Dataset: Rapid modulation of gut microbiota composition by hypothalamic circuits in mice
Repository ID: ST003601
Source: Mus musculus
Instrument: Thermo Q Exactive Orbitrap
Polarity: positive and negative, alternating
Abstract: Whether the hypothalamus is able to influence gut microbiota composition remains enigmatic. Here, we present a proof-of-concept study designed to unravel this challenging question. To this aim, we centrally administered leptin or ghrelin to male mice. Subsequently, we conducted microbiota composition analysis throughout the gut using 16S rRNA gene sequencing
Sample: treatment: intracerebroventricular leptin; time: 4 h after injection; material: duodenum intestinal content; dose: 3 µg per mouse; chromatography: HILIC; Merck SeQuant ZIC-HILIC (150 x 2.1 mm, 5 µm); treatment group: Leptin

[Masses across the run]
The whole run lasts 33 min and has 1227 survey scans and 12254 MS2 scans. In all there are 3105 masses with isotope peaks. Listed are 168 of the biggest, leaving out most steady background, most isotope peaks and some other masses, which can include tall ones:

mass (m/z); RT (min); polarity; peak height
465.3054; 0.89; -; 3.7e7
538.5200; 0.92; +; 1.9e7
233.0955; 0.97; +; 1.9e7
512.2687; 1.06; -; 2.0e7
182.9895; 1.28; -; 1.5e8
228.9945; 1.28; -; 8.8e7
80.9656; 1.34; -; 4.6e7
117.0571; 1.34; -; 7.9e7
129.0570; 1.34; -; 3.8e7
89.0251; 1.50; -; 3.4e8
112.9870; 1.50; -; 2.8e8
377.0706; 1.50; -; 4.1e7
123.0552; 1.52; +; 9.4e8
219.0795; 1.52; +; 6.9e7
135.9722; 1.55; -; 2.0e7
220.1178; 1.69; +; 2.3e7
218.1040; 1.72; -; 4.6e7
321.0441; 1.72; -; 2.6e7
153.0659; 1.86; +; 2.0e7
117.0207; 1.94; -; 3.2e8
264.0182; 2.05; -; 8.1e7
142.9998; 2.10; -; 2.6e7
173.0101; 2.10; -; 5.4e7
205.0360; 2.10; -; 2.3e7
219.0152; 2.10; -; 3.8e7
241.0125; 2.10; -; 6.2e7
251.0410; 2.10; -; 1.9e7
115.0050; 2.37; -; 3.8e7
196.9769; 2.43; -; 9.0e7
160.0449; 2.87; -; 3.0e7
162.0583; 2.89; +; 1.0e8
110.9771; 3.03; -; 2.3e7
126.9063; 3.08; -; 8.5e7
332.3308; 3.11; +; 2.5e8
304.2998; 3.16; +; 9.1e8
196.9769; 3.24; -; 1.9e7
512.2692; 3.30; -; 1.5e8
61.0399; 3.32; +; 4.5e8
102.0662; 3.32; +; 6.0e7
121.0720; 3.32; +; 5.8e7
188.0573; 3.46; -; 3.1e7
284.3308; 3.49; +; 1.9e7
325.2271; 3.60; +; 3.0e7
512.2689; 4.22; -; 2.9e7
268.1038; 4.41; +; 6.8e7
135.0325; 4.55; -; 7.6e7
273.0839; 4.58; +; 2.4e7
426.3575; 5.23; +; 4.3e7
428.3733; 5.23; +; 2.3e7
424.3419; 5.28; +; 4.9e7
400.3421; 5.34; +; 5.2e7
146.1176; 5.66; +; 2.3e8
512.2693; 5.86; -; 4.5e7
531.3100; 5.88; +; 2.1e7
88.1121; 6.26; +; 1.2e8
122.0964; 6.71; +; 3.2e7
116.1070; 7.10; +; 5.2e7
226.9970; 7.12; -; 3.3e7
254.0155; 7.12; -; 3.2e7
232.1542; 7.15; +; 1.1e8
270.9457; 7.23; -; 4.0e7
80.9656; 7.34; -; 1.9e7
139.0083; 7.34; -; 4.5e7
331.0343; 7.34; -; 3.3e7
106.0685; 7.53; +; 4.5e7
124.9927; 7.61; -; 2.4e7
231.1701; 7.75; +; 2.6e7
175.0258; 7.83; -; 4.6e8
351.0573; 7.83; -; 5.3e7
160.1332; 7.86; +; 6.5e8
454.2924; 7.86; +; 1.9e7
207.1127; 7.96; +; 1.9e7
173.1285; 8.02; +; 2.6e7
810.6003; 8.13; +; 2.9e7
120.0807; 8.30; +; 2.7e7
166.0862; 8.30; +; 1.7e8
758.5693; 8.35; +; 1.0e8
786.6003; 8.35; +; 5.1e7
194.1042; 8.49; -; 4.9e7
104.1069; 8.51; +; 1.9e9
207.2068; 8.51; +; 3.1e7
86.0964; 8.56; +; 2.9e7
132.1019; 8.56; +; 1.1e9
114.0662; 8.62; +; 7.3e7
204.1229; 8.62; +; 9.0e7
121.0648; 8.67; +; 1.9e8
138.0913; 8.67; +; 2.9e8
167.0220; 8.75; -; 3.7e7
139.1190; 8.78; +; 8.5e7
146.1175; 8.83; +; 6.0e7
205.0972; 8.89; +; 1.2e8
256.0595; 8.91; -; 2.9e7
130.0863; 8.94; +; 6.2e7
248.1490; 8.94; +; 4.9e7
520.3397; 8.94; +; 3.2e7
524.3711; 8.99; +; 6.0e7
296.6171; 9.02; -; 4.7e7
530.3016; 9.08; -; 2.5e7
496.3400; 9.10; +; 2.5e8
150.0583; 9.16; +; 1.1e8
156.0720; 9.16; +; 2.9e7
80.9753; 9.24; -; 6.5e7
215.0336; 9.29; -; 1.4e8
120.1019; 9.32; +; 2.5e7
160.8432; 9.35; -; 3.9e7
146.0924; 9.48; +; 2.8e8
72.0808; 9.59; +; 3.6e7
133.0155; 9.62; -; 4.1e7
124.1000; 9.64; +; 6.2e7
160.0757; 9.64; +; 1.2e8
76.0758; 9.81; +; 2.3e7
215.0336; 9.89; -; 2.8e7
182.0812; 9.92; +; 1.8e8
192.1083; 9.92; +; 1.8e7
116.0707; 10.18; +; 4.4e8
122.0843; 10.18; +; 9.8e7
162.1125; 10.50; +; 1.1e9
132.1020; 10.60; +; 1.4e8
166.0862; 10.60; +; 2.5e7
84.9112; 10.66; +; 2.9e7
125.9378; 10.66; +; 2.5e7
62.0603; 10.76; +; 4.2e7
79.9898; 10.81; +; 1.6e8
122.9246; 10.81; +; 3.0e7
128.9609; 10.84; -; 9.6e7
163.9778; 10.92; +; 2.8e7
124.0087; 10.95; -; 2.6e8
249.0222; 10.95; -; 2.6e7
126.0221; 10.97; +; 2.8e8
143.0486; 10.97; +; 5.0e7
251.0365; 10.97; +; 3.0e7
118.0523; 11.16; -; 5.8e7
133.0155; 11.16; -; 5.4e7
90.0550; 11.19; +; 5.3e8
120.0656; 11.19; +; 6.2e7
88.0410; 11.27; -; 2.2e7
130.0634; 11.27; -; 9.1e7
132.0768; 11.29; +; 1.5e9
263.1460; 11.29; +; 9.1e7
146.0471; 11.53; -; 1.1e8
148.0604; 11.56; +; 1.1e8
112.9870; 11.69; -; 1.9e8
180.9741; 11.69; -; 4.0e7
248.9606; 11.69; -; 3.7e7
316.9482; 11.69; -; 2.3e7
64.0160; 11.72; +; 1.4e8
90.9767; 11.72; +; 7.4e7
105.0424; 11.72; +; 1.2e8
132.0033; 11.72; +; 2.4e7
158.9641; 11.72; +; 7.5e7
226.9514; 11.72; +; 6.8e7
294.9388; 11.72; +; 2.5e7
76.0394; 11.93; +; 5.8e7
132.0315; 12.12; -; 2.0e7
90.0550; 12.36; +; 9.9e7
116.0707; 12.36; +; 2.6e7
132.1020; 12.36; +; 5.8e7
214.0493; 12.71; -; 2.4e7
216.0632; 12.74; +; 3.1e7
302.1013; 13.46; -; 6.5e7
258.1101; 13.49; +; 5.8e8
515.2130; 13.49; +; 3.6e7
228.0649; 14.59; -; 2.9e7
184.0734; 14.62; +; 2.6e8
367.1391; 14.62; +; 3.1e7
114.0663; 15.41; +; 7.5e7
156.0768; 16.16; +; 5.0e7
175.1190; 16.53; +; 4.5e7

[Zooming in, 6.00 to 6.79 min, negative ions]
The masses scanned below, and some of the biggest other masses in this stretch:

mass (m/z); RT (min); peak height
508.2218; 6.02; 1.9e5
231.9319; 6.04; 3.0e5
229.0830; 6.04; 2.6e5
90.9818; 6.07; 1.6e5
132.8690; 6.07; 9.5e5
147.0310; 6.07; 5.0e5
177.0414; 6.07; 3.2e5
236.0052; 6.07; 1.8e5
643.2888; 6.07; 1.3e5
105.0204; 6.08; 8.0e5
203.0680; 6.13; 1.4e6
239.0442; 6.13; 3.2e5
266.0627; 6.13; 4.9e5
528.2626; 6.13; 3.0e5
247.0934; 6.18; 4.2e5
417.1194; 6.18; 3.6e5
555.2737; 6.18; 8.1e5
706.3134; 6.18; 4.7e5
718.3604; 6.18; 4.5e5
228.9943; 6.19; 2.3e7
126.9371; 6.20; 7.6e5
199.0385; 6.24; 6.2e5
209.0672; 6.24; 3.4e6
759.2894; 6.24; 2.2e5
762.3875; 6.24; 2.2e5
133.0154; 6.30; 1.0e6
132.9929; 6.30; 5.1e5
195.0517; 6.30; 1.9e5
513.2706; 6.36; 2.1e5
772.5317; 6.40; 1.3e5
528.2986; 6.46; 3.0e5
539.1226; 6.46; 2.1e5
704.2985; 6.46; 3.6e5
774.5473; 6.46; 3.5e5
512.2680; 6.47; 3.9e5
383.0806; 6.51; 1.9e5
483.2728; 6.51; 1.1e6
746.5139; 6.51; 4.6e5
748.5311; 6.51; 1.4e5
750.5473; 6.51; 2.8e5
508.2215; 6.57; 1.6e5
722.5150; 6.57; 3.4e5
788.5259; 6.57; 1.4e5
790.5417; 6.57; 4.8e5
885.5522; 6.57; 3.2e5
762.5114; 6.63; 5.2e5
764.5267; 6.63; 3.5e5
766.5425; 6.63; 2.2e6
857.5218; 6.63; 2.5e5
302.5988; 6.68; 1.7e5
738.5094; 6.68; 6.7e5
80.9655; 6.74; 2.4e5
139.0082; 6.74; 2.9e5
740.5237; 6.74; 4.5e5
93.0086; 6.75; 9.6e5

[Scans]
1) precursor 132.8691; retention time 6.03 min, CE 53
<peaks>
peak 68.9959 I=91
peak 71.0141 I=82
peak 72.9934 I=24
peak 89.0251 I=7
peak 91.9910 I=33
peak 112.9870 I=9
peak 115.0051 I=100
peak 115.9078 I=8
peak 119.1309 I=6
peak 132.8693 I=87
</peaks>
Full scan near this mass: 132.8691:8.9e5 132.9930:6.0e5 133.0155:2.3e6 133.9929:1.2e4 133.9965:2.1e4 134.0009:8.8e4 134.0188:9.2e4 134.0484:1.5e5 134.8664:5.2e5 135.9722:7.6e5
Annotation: No annotation. The spectrum may be mixed.

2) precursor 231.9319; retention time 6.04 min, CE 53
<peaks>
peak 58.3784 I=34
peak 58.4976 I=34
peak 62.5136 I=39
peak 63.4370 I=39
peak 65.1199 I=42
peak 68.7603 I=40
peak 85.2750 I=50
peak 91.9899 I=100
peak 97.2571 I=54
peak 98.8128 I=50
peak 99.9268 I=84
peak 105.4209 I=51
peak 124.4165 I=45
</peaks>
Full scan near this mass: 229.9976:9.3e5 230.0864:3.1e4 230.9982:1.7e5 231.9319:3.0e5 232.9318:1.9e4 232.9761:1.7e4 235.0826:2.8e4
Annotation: Reads as inorganic or metal-containing ion. This scan alone may not settle the call.

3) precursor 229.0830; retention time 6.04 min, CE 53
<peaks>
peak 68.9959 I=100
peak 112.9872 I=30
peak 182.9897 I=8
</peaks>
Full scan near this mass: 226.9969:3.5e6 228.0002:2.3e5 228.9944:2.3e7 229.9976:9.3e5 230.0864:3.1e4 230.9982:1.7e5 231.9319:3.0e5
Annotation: Ion formula probably C9H13N2O5-. This ion alone may not settle the call. Some main peaks are unassigned, so the spectrum may be mixed. The spectrum may be mixed.

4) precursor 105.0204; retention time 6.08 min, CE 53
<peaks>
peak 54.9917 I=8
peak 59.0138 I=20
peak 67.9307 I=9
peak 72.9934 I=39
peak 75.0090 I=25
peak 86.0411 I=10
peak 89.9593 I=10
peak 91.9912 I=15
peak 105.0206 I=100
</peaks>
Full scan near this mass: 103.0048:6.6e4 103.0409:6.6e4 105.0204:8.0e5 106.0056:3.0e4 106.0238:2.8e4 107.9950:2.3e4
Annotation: Precursor loses CH2O to 75.0090, CH4O to 72.9934. Low-mass fragments fit 75.0090 C2H3O3-, 72.9934 C2HO3-, 59.0138 C2H3O2-.

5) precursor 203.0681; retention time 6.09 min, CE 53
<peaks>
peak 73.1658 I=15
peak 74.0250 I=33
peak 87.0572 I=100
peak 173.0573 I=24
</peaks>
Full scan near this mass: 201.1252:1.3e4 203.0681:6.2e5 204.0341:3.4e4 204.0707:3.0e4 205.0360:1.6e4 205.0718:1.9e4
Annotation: Ion formula probably C7H11N2O5-.
Candidates for C7H12N2O5 [M-H]-, with the chance of each:
- 2-[[(2S)-2-acetamido-3-hydroxypropanoyl]amino]acetic acid, CC(=O)NC(CO)C(=O)NCC(=O)O: 0.25
- none of these: 0.75

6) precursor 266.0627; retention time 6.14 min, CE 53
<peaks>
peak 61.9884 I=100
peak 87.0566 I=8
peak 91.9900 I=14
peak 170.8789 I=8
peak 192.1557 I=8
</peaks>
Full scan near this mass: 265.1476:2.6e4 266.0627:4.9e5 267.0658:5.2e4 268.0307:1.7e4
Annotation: Comes out with scan 5, and together they fit one molecule, C7H12N2O5, as [M-H]- there and [M+NO3]- here. Going by this scan only: Candidate ion formulas, none certain: C7H12N3O8- 0.42.

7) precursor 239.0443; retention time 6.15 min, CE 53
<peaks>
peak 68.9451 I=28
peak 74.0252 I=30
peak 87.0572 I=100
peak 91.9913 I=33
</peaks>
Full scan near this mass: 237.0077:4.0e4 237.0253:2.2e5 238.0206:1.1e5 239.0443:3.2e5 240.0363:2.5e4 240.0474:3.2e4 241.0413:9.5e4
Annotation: Comes out with scan 5, and the two masses fit one molecule, C7H12N2O5, as [M-H]- there and [M+Cl]- here. So this ion is probably C7H12ClN2O5-.

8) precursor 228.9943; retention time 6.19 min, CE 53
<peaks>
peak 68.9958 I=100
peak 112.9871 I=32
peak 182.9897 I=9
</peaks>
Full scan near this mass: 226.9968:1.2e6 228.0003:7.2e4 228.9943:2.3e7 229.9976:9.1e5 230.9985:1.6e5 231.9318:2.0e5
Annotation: Composition C4H3F6O4-; not identified further. Class: Organooxygen compounds.

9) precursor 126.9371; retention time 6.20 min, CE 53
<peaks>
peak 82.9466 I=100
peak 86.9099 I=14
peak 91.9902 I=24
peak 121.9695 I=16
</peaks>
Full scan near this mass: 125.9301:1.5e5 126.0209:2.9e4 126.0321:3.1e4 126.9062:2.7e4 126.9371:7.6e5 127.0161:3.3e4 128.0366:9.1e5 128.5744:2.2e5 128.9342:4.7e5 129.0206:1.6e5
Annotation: Reads as inorganic or metal-containing ion.

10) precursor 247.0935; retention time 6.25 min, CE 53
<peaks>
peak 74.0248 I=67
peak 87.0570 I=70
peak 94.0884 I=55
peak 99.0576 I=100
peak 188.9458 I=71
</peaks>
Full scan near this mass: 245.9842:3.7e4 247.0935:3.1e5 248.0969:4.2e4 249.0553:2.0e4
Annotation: Composition C9H15N2O6-; not identified further. This scan alone may not settle the call.

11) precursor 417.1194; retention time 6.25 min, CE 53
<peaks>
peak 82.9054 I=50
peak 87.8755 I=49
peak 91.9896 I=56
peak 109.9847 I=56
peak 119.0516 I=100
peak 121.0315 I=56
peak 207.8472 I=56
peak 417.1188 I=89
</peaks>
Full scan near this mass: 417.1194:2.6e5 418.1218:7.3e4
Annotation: Ion formula probably C21H21O9-.

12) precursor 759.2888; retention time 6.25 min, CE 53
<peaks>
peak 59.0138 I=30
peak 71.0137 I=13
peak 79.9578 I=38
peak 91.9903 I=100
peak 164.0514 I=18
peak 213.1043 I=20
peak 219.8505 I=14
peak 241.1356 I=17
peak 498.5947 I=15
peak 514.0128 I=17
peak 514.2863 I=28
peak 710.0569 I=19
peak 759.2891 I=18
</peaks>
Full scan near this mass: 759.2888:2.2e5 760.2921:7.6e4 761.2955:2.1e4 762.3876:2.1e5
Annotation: Candidate ion formulas, none certain: C46H42F3N2O3S- 0.10. Low-mass fragments fit 71.0137 C3H3O2-, 59.0138 C2H3O2-.

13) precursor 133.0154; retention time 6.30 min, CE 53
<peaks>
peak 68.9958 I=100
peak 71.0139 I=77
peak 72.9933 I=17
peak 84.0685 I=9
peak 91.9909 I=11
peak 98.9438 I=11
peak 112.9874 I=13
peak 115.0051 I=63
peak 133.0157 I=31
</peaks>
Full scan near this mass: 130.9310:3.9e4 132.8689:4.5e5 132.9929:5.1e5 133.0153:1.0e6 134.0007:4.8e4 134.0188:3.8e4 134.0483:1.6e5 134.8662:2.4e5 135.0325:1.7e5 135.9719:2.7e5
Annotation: Ion formula probably C5HN4O-. This scan alone may not settle the call.

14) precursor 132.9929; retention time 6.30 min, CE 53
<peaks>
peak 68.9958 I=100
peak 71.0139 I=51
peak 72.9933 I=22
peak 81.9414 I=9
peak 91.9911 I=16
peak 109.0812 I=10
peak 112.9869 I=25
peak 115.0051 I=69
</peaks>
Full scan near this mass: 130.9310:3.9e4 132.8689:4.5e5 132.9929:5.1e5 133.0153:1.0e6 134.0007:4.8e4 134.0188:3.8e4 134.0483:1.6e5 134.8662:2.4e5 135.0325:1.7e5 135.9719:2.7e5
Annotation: Low-mass fragments fit 71.0139 C3H3O2-. The spectrum may be mixed.

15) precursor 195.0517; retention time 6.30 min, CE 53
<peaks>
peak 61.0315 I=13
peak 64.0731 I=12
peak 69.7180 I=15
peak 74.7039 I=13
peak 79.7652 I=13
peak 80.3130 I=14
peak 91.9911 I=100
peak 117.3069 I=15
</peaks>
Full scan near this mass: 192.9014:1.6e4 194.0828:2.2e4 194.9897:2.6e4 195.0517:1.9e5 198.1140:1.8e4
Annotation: Ion formula probably C6H11O7-. This scan alone may not settle the call.

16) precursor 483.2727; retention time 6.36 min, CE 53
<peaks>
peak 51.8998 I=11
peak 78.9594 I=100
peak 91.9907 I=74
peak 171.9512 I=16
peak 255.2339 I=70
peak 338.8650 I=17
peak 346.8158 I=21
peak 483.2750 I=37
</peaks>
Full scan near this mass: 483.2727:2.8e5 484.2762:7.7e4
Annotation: A weak lead: LPG 16:0, C22H45O9P, [M-H]-. This scan alone may not settle the call.

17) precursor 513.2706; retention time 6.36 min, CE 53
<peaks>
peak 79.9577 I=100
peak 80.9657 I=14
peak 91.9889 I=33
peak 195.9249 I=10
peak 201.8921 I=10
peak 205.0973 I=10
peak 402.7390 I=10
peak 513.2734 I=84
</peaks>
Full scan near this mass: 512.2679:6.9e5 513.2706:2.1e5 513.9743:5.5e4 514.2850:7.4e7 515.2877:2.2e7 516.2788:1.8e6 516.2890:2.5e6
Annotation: Ion formula probably C26H42NO7S-. The selected precursor is its M+1 isotope peak.

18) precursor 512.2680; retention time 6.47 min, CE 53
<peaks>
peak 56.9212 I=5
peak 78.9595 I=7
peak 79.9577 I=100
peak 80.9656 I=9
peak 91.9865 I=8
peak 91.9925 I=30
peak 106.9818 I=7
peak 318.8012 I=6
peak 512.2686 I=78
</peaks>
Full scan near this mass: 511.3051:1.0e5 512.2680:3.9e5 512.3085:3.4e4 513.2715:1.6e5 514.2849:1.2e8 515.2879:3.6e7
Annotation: C26H42NO7S-; most likely C26H43NO7S as [M-H]-. No structure assigned. Class: Steroids and steroid derivatives. This scan alone may not settle the call.
Candidates for C26H43NO7S [M-H]-, with the chance of each:
- CC(C=CC(=O)NCCS(=O)(=O)O)C1CCC2C3C(O)C(O)C4CC(O)CCC4(C)C3CCC12C: 0.12
- CC(CCC(=O)NCCS(=O)(=O)O)C1CCC2C3C(O)C=C4CC(O)CCC4(C)C3CC(O)C12C (in silico): 0.03
- none of these: 0.85

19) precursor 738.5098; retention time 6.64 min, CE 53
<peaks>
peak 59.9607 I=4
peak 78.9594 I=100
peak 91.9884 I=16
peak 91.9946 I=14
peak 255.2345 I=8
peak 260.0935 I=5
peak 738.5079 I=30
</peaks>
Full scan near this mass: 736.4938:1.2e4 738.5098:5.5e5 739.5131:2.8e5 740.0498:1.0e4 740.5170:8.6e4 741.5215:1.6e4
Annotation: Ion formula probably C41H73NO8P-. This scan alone may not settle the call.

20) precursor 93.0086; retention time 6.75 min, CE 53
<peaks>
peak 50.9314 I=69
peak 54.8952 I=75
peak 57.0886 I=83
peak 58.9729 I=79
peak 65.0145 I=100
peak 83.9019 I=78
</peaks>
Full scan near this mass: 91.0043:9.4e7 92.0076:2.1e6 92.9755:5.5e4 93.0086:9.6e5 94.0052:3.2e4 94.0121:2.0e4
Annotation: Reads as inorganic or metal-containing ion.

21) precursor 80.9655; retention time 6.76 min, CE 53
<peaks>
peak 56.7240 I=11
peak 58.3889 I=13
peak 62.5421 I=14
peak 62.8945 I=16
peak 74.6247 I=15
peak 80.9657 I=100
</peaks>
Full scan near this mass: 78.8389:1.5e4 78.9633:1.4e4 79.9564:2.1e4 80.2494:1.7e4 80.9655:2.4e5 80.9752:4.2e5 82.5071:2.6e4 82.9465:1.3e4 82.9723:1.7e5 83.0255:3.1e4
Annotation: Ion formula probably HO3S-. Possibly formed in the source. The spectrum may be mixed.

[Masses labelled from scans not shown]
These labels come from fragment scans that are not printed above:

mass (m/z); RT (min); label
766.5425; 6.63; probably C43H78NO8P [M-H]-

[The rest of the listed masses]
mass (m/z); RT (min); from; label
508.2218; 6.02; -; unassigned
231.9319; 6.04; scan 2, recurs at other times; probably an inorganic or metal-containing ion (perhaps background, or a peak's tail)
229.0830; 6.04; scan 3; tentatively C9H13N2O5- (the spectrum may be mixed)
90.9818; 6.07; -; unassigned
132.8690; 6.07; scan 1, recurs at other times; unassigned (perhaps background, or a peak's tail)
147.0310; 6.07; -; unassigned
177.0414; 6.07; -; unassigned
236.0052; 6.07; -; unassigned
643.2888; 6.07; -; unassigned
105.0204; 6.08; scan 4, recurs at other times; unassigned (perhaps background, or a peak's tail)
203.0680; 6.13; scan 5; tentatively C7H11N2O5-, which with 239.0442 and 266.0627 fits [M-H]- of C7H12N2O5
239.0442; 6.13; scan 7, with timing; probably [M+Cl]- of the molecule that gives 203.0680 (tentatively C7H12N2O5)
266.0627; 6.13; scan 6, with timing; probably [M+NO3]- of the molecule that gives 203.0680 (tentatively C7H12N2O5)
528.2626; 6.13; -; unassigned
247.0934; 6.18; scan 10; probably C9H15N2O6-
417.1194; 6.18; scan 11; tentatively C21H21O9-
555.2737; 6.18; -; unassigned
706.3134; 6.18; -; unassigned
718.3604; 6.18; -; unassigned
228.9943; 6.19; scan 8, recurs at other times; C4H3F6O4- (perhaps background, or a peak's tail)
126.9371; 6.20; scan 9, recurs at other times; probably an inorganic or metal-containing ion (perhaps background, or a peak's tail)
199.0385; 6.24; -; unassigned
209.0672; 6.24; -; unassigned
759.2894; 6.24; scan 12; unassigned
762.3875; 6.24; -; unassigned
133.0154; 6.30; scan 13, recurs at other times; tentatively C5HN4O- (perhaps background, or a peak's tail)
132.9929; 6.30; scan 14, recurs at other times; unassigned (perhaps background, or a peak's tail)
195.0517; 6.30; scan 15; tentatively C6H11O7-
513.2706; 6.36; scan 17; perhaps an isotope peak of C26H42NO7S-
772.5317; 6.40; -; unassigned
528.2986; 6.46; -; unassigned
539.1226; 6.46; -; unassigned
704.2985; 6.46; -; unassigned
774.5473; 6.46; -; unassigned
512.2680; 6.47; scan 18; probably C26H43NO7S [M-H]-
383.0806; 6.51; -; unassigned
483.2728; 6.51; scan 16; tentatively LPG 16:0, C22H45O9P [M-H]-
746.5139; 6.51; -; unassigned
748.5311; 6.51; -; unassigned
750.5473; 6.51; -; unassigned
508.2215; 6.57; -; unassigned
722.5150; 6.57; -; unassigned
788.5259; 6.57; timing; probably [M+Na-2H]- of the molecule that gives 766.5425 (C43H78NO8P)
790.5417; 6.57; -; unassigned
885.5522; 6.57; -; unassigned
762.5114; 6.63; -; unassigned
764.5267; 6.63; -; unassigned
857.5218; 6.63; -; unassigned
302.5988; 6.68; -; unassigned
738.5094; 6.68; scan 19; tentatively C41H73NO8P-
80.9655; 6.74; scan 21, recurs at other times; tentatively HO3S- (the spectrum may be mixed) (perhaps background, or a peak's tail)
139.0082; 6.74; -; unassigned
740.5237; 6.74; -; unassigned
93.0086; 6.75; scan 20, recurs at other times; probably an inorganic or metal-containing ion (perhaps background, or a peak's tail)

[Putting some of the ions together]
- At 6.13 min, 3 masses probably come from one molecule, C7H12N2O5: 203.0680 [M-H]-, 239.0442 [M+Cl]- and 266.0627 [M+NO3]-.
- At 6.63 min, 2 masses probably come from one molecule, C43H78NO8P: 766.5425 [M-H]- and 788.5259 [M+Na-2H]-.